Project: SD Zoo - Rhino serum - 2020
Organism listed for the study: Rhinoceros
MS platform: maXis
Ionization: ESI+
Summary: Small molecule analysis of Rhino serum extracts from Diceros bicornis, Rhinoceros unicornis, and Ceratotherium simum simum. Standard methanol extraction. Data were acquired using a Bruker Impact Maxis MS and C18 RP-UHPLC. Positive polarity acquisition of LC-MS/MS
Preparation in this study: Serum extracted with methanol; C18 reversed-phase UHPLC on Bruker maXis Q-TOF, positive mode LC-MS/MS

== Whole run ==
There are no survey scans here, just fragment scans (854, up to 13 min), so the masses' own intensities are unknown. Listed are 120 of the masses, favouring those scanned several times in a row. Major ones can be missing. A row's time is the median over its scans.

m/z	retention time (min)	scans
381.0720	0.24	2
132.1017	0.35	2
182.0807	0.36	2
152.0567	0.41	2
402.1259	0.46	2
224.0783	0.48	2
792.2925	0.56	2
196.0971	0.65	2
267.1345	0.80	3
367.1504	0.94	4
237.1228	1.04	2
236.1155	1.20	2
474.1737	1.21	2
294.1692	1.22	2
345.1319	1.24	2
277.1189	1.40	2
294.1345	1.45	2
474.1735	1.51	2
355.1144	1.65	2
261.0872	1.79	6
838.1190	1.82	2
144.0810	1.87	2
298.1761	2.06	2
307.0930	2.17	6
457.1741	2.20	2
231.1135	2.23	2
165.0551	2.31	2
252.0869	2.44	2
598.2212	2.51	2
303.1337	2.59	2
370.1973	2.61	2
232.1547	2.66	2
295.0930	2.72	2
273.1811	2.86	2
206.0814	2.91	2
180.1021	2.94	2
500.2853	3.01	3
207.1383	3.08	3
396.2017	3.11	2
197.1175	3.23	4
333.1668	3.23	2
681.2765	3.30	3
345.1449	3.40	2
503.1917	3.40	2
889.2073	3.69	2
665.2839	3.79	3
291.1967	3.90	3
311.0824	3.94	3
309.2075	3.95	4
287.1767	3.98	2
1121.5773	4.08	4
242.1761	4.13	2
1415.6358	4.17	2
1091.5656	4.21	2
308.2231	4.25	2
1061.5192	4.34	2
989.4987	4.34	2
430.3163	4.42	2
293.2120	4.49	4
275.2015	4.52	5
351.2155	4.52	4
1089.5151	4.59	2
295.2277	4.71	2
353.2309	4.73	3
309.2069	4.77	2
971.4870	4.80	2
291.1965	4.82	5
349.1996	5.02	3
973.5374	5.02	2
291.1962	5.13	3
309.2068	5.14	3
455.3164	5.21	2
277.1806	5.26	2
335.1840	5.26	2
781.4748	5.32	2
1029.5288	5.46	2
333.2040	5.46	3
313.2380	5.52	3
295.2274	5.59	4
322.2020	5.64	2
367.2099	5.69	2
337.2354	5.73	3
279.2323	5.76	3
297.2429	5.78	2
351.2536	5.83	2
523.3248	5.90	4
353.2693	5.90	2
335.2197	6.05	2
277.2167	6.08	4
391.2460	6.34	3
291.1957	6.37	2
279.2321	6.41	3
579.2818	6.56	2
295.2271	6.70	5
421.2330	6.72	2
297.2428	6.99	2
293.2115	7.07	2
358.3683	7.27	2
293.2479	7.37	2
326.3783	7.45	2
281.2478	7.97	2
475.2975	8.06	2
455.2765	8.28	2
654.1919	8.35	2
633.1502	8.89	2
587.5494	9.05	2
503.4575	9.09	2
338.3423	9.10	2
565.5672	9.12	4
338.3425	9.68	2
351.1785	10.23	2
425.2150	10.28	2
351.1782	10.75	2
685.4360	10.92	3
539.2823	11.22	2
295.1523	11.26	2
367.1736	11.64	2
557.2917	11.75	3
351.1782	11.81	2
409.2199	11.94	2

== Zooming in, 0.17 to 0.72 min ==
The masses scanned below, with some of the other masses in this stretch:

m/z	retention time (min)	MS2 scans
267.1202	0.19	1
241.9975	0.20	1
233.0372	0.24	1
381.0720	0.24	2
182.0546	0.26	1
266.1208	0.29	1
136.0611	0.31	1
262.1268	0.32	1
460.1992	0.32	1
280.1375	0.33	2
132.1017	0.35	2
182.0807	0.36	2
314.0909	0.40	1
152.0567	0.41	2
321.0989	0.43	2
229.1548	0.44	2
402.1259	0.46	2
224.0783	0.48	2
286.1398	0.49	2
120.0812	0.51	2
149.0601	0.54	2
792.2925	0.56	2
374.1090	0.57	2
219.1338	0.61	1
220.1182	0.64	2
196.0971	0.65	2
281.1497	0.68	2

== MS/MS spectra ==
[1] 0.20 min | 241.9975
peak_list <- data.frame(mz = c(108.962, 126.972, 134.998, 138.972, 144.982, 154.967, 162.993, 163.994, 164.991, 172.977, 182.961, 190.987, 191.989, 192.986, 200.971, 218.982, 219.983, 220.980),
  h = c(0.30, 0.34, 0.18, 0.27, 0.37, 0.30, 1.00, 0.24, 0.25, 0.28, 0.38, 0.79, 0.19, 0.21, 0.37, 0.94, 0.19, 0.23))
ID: Reads as inorganic or metal-containing ion.

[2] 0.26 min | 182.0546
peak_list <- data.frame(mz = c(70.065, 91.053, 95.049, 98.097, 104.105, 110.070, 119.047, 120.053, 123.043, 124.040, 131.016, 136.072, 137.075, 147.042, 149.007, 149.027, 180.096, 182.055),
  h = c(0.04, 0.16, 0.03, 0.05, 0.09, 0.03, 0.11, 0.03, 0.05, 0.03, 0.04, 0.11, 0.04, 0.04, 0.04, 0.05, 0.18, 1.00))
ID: No confident match or formula.

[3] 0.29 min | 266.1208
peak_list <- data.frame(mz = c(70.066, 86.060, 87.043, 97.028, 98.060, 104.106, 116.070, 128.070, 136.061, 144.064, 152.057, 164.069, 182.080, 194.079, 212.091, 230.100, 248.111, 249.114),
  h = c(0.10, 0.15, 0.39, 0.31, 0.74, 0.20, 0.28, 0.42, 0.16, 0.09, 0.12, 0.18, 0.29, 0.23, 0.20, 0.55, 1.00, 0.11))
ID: Precursor loses H2O to 248.111, 2 H2O to 230.100. Best ion formula, uncertain: C14H20NO2S+. The call may need more than this one scan.
Structure candidates for C14H20NO2S [M]+, most likely first: C[S+](C)CCCNC(=O)C=Cc1ccc(O)cc1 (in silico), p=0.13; something else, p=0.87

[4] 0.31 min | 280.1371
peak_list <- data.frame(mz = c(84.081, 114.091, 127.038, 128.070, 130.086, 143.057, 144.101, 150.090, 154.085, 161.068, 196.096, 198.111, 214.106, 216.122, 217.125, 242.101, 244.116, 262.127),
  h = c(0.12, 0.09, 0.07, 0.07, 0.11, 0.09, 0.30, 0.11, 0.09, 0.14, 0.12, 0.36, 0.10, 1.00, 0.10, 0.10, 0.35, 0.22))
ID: Precursor loses H2O to 262.127, 2 H2O to 244.116, CH2O2 + H2O to 216.122. Small ions: 84.081 C5H10N+.

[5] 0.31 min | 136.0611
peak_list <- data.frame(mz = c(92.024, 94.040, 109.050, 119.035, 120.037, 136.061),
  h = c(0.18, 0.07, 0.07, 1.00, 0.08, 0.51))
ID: [M+H]+, C5H5N5, Nc1ncnc2[nH]cnc12, Adenine [level 2]. Belongs to Organoheterocyclic compounds > Imidazopyrimidines.

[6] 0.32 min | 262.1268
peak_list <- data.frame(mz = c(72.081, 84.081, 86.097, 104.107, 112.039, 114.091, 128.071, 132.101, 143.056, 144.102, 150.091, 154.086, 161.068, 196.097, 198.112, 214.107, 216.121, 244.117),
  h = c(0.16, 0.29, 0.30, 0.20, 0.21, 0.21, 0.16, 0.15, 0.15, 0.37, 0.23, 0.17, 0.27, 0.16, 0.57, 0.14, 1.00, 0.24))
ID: Precursor loses H2O to 244.117, CH2O2 to 216.121, CH2O2 + H2O to 198.112. Composition C11H20NO6+; not identified further. Class: Carboxylic acids and derivatives.
Structure candidates for C11H21NO7 [M+H-H2O]+, most likely first: CC(C)C(NCC(=O)C(O)C(O)C(O)CO)C(=O)O, p=0.14; N-(1-deoxy-fructopyranos-1-yl)-valine betaine, CC(C)C(NCC1(O)OCC(O)C(O)C1O)C(=O)O, p=0.08; N-(1-Deoxy-1-fructosyl)valine, CC(C)C(NCC1(O)OC(CO)C(O)C1O)C(=O)O, p=0.07; something else, p=0.71

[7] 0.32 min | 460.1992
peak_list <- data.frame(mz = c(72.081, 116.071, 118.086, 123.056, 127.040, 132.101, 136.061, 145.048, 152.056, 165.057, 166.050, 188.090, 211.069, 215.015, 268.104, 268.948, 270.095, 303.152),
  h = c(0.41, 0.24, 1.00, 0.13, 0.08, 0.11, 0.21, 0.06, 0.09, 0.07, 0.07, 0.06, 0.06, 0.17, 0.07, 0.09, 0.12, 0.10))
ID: Small ions: 127.040 C6H7O3+, 118.086 C5H12NO2+, 116.071 C5H10NO2+, 72.081 C4H10N+.

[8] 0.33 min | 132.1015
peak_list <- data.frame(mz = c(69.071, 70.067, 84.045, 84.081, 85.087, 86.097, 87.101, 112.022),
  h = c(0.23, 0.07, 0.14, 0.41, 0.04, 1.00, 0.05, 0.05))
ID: Precursor loses CH2O2 to 86.097. Likely formula C6H13NO2 ([M+H]+, ion C6H14NO2+). Class: Carboxylic acids and derivatives.
Structure candidates for C6H13NO2 [M+H]+, most likely first: Isoleucine, CCC(C)C(N)C(=O)O, p=0.18; Leucine, CC(C)CC(N)C(=O)O, p=0.08; Norleucine, CCCCC(N)C(=O)O, p=0.05; something else, p=0.69

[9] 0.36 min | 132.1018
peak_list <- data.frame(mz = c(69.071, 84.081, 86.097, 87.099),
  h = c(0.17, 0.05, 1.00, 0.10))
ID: Precursor loses CH2O2 to 86.097. Tentatively Leucine, CC(C)CC(N)C(=O)O or a related isomer (C6H13NO2, [M+H]+). Class: Carboxylic acids and derivatives.

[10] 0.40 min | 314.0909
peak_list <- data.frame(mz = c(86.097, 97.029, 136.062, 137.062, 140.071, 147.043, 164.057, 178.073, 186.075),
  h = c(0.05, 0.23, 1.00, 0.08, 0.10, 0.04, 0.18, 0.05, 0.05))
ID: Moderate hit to 5'-Deoxy-5'-(methylsulfinyl)adenosine, CS(=O)CC1OC(n2cnc3c(N)ncnc32)C(O)C1O; C11H15N5O4S as [M+H]+. The formula is firmer than the structure. (5'-deoxyribonucleosides)

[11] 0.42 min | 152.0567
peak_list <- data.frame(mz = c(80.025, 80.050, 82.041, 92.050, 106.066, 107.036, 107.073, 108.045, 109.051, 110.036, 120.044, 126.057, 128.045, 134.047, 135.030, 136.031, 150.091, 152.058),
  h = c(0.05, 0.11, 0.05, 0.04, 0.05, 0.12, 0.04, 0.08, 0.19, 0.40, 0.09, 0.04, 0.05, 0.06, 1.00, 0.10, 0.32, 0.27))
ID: Composition C5H6N5O+; not identified further. Class: Imidazopyrimidines.

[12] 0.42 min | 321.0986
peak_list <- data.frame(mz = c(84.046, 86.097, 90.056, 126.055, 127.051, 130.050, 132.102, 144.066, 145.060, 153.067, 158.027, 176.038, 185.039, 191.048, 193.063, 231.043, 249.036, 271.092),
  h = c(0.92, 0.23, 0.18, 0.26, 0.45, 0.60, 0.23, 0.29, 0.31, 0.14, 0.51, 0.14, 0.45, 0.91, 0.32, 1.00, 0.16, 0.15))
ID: Small ions: 144.066 C6H10NO3+, 130.050 C5H8NO3+, 90.056 C3H8NO2+, 86.097 C5H12N+, 84.046 C4H6NO+. Tentative formulas, best first: C17H13N4O3+, score 0.23.

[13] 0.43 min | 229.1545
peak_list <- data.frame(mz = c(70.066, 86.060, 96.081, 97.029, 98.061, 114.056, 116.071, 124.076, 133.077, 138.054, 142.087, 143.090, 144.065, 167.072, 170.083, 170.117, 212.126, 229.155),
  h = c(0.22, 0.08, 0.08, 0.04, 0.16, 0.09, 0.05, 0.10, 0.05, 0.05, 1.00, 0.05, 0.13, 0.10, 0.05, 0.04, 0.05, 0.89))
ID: Likely formula C11H20N2O3 ([M+H]+, ion C11H21N2O3+).
Structure candidates for C11H17NO3 [M+NH4]+, most likely first: isoproterenol, CC(C)NCC(O)c1ccc(O)c(O)c1, p=0.15; something else, p=0.85

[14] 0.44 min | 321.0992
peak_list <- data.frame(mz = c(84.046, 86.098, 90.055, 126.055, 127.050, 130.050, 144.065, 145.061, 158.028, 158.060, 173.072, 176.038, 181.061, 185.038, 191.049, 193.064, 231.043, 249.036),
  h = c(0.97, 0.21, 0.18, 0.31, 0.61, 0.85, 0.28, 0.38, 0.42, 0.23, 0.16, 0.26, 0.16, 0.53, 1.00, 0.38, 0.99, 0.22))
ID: Small ions: 130.050 C5H8NO3+, 90.055 C3H8NO2+, 84.046 C4H6NO+. Tentative formulas, best first: C17H13N4O3+, score 0.21.

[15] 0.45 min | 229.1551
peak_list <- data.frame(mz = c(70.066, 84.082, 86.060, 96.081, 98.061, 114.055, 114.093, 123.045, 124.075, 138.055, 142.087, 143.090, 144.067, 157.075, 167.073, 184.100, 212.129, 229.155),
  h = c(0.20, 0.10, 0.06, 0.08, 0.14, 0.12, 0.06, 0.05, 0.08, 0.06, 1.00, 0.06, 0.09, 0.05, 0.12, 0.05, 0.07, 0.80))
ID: Likely formula C11H20N2O3 ([M+H]+, ion C11H21N2O3+). A better scan would help confirm this.
Structure candidates for C11H17NO3 [M+NH4]+, most likely first: isoproterenol, CC(C)NCC(O)c1ccc(O)c(O)c1, p=0.14; something else, p=0.86

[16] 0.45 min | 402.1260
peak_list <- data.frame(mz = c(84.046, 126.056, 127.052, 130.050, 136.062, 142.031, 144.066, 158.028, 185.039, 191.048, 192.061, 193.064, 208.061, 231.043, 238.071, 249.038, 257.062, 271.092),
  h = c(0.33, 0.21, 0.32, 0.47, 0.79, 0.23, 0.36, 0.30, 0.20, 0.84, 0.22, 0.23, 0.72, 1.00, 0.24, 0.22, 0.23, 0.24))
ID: Small ions: 144.066 C6H10NO3+, 130.050 C5H8NO3+, 84.046 C4H6NO+.

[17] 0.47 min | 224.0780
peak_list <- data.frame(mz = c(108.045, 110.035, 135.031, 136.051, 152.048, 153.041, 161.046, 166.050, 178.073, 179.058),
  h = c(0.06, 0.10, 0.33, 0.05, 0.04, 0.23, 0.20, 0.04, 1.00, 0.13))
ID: Likely formula C8H9N5O3 ([M+H]+, ion C8H10N5O3+). Class: Carboxylic acids and derivatives.
Structure candidates for C8H9N5O3 [M+H]+, most likely first: 2-[(6-oxo-1,7-dihydropurin-2-yl)amino]propanoic acid, CC(Nc1nc2nc[nH]c2c(=O)[nH]1)C(=O)O, p=0.47; N2-Carboxyethyl-guanine, O=C(O)CCNc1nc2nc[nH]c2c(=O)[nH]1, p=0.08; something else, p=0.45

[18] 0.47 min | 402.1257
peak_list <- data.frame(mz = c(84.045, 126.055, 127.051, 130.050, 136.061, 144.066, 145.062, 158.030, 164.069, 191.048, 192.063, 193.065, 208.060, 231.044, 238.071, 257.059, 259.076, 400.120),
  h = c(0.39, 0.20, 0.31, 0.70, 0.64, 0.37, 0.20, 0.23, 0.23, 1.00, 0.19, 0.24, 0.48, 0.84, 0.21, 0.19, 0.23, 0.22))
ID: Small ions: 144.066 C6H10NO3+, 130.050 C5H8NO3+, 84.045 C4H6NO+.

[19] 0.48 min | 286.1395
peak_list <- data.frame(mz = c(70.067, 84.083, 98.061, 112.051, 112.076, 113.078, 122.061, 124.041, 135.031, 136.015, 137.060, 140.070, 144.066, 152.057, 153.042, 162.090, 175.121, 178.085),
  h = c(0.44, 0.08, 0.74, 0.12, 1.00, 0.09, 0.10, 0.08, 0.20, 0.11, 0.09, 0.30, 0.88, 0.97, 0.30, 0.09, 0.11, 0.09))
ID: Small ions: 144.066 C6H10NO3+.

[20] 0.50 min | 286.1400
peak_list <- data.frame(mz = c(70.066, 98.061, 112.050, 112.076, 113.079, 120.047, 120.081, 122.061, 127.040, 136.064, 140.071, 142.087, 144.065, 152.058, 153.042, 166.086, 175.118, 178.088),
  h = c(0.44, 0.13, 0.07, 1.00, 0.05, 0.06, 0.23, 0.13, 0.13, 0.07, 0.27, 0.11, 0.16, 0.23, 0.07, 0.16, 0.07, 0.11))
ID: Fragments: 140.071 C7H10NO2+, 120.081 C8H10N+, 112.076 C6H10NO+, 70.066 C4H8N+. Best ion formula, uncertain: C12H20N3O5+.

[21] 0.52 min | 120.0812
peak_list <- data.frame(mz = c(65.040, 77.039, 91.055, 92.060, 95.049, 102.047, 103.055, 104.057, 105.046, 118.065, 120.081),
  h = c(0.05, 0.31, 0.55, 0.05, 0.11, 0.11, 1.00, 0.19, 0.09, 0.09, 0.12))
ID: Composition C8H10N+; not identified further.

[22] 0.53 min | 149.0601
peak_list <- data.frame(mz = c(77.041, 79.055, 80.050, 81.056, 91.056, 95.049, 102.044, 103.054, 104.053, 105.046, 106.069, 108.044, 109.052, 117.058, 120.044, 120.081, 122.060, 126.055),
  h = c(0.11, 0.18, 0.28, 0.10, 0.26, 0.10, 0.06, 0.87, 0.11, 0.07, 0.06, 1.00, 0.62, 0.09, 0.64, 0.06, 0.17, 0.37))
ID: Precursor loses CH2O2 to 103.054. Composition C9H9O2+; not identified further. Much of the strong signal is not assigned to this ion.

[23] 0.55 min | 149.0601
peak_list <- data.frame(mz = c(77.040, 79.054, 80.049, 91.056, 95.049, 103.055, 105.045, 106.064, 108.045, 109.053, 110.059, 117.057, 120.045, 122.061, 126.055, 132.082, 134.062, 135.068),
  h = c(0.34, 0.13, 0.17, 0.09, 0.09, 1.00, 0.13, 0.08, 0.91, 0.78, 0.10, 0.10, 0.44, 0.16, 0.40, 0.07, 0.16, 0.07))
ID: Precursor loses CH2O2 to 103.055. Composition C9H9O2+; not identified further. Much of the strong signal is not assigned to this ion.

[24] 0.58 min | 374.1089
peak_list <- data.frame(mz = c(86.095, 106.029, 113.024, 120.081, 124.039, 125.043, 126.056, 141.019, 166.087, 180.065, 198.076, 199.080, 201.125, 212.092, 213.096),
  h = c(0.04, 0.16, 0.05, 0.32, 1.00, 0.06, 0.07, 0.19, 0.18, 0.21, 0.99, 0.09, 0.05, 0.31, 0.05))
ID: Likely formula C15H19NO10 ([M+H]+, ion C15H20NO10+). Class: Organooxygen compounds.
Structure candidates for C15H19NO10 [M+H]+, most likely first: O=C(OCC(O)COC1OC(C(=O)O)C(O)C(O)C1O)c1cccnc1 (in silico), p=0.15; O=C(OCC(CO)OC1OC(C(=O)O)C(O)C(O)C1O)c1cccnc1 (in silico), p=0.06; something else, p=0.79

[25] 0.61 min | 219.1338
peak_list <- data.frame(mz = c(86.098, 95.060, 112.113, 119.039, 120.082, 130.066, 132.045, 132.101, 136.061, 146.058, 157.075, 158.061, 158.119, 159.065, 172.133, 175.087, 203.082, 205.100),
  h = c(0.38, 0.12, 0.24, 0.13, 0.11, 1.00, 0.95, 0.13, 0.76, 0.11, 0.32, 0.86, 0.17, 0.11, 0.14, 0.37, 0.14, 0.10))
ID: Best ion formula, uncertain: C9H19N2O4+. The call may need more than this one scan.

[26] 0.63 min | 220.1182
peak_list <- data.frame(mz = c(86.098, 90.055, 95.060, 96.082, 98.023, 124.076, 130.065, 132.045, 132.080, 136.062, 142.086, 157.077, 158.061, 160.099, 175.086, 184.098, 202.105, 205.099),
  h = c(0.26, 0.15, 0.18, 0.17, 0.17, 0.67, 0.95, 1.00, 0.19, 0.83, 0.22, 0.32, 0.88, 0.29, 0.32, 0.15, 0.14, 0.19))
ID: Precursor loses 2 H2O to 184.098. Likely pantothenic acid, CC(C)(CO)C(O)C(=O)NCCC(=O)O (C9H17NO5, [M+H]+). A better scan would help confirm this.
Structure candidates for C9H17NO5 [M+H]+, most likely first: pantothenic acid, CC(C)(CO)C(O)C(=O)NCCC(=O)O, p=0.76; 3-[(3,5-dihydroxy-3-methylpentanoyl)amino]propanoic acid, CC(O)(CCO)CC(=O)NCCC(=O)O, p=0.03; something else, p=0.21

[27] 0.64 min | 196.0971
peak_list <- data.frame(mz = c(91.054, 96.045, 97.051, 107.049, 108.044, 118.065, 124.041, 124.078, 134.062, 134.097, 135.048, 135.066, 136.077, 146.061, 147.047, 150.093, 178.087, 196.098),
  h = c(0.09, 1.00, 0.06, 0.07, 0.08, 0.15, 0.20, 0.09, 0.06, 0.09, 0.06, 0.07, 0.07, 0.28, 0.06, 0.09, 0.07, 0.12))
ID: Fragment formulas: 146.061 C9H8NO+, 96.045 C5H6NO+. Likely formula C10H13NO3 ([M+H]+, ion C10H14NO3+).

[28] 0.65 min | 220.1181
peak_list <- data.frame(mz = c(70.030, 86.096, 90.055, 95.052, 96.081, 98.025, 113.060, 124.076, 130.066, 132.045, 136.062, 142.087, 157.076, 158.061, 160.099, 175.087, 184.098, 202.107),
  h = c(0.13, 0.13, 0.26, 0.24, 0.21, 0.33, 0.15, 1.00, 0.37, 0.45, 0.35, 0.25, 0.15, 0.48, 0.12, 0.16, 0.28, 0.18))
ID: Precursor loses 2 H2O to 184.098. Assigned ions: 132.045 C8H6NO+, 130.066 C9H8N+, 124.076 C7H10NO+, 98.025 C4H4NO2+. Likely pantothenic acid, CC(C)(CO)C(O)C(=O)NCCC(=O)O (C9H17NO5, [M+H]+).
Structure candidates for C9H17NO5 [M+H]+, most likely first: pantothenic acid, CC(C)(CO)C(O)C(=O)NCCC(=O)O, p=0.79; 3-[(3,5-dihydroxy-3-methylpentanoyl)amino]propanoic acid, CC(O)(CCO)CC(=O)NCCC(=O)O, p=0.03; something else, p=0.18

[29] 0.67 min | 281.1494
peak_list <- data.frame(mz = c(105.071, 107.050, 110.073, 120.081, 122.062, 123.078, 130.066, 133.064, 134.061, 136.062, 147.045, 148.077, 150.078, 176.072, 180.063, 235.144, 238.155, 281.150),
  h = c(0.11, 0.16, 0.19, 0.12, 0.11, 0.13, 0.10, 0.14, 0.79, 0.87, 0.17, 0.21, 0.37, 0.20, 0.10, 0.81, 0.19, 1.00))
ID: Level 4: C14H20N2O4 | [M+H]+.

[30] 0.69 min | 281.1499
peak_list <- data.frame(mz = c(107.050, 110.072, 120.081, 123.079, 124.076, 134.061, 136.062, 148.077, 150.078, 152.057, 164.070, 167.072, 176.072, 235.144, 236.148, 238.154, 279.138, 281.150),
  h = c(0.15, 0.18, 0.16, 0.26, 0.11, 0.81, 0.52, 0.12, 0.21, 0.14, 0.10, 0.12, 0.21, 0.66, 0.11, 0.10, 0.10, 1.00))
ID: Precursor loses CH2O2 to 235.144. Small ions: 120.081 C8H10N+, 107.050 C7H7O+.

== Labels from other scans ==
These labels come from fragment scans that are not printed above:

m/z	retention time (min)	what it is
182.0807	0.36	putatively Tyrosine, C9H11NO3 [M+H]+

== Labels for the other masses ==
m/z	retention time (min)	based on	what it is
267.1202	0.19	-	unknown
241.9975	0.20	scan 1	probably an inorganic or metal-containing ion
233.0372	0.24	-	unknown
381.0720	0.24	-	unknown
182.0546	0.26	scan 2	unknown
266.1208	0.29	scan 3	tentatively C14H20NO2S+
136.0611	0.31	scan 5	putatively Adenine, C5H5N5 [M+H]+
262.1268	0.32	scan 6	C11H20NO6+
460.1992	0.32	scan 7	unknown
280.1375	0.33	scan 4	unknown
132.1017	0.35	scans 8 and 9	tentatively Leucine or an isomer, C6H13NO2 [M+H]+
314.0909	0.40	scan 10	tentatively 5'-Deoxy-5'-(methylsulfinyl)adenosine or an isomer, C11H15N5O4S [M+H]+
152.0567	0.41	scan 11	C5H6N5O+
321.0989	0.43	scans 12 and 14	unknown
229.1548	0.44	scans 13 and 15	probably C11H20N2O3 [M+H]+
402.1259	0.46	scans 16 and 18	unknown
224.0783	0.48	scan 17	probably C8H9N5O3 [M+H]+
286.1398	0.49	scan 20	tentatively C12H20N3O5+
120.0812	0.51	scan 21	C8H10N+
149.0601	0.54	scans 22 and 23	probably C9H9O2+ (the spectrum may be mixed)
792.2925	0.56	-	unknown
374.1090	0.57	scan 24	probably C15H19NO10 [M+H]+
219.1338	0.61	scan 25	tentatively C9H19N2O4+
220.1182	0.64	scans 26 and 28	likely pantothenic acid, C9H17NO5 [M+H]+
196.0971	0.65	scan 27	probably C10H13NO3 [M+H]+
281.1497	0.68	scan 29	probably C14H20N2O4 [M+H]+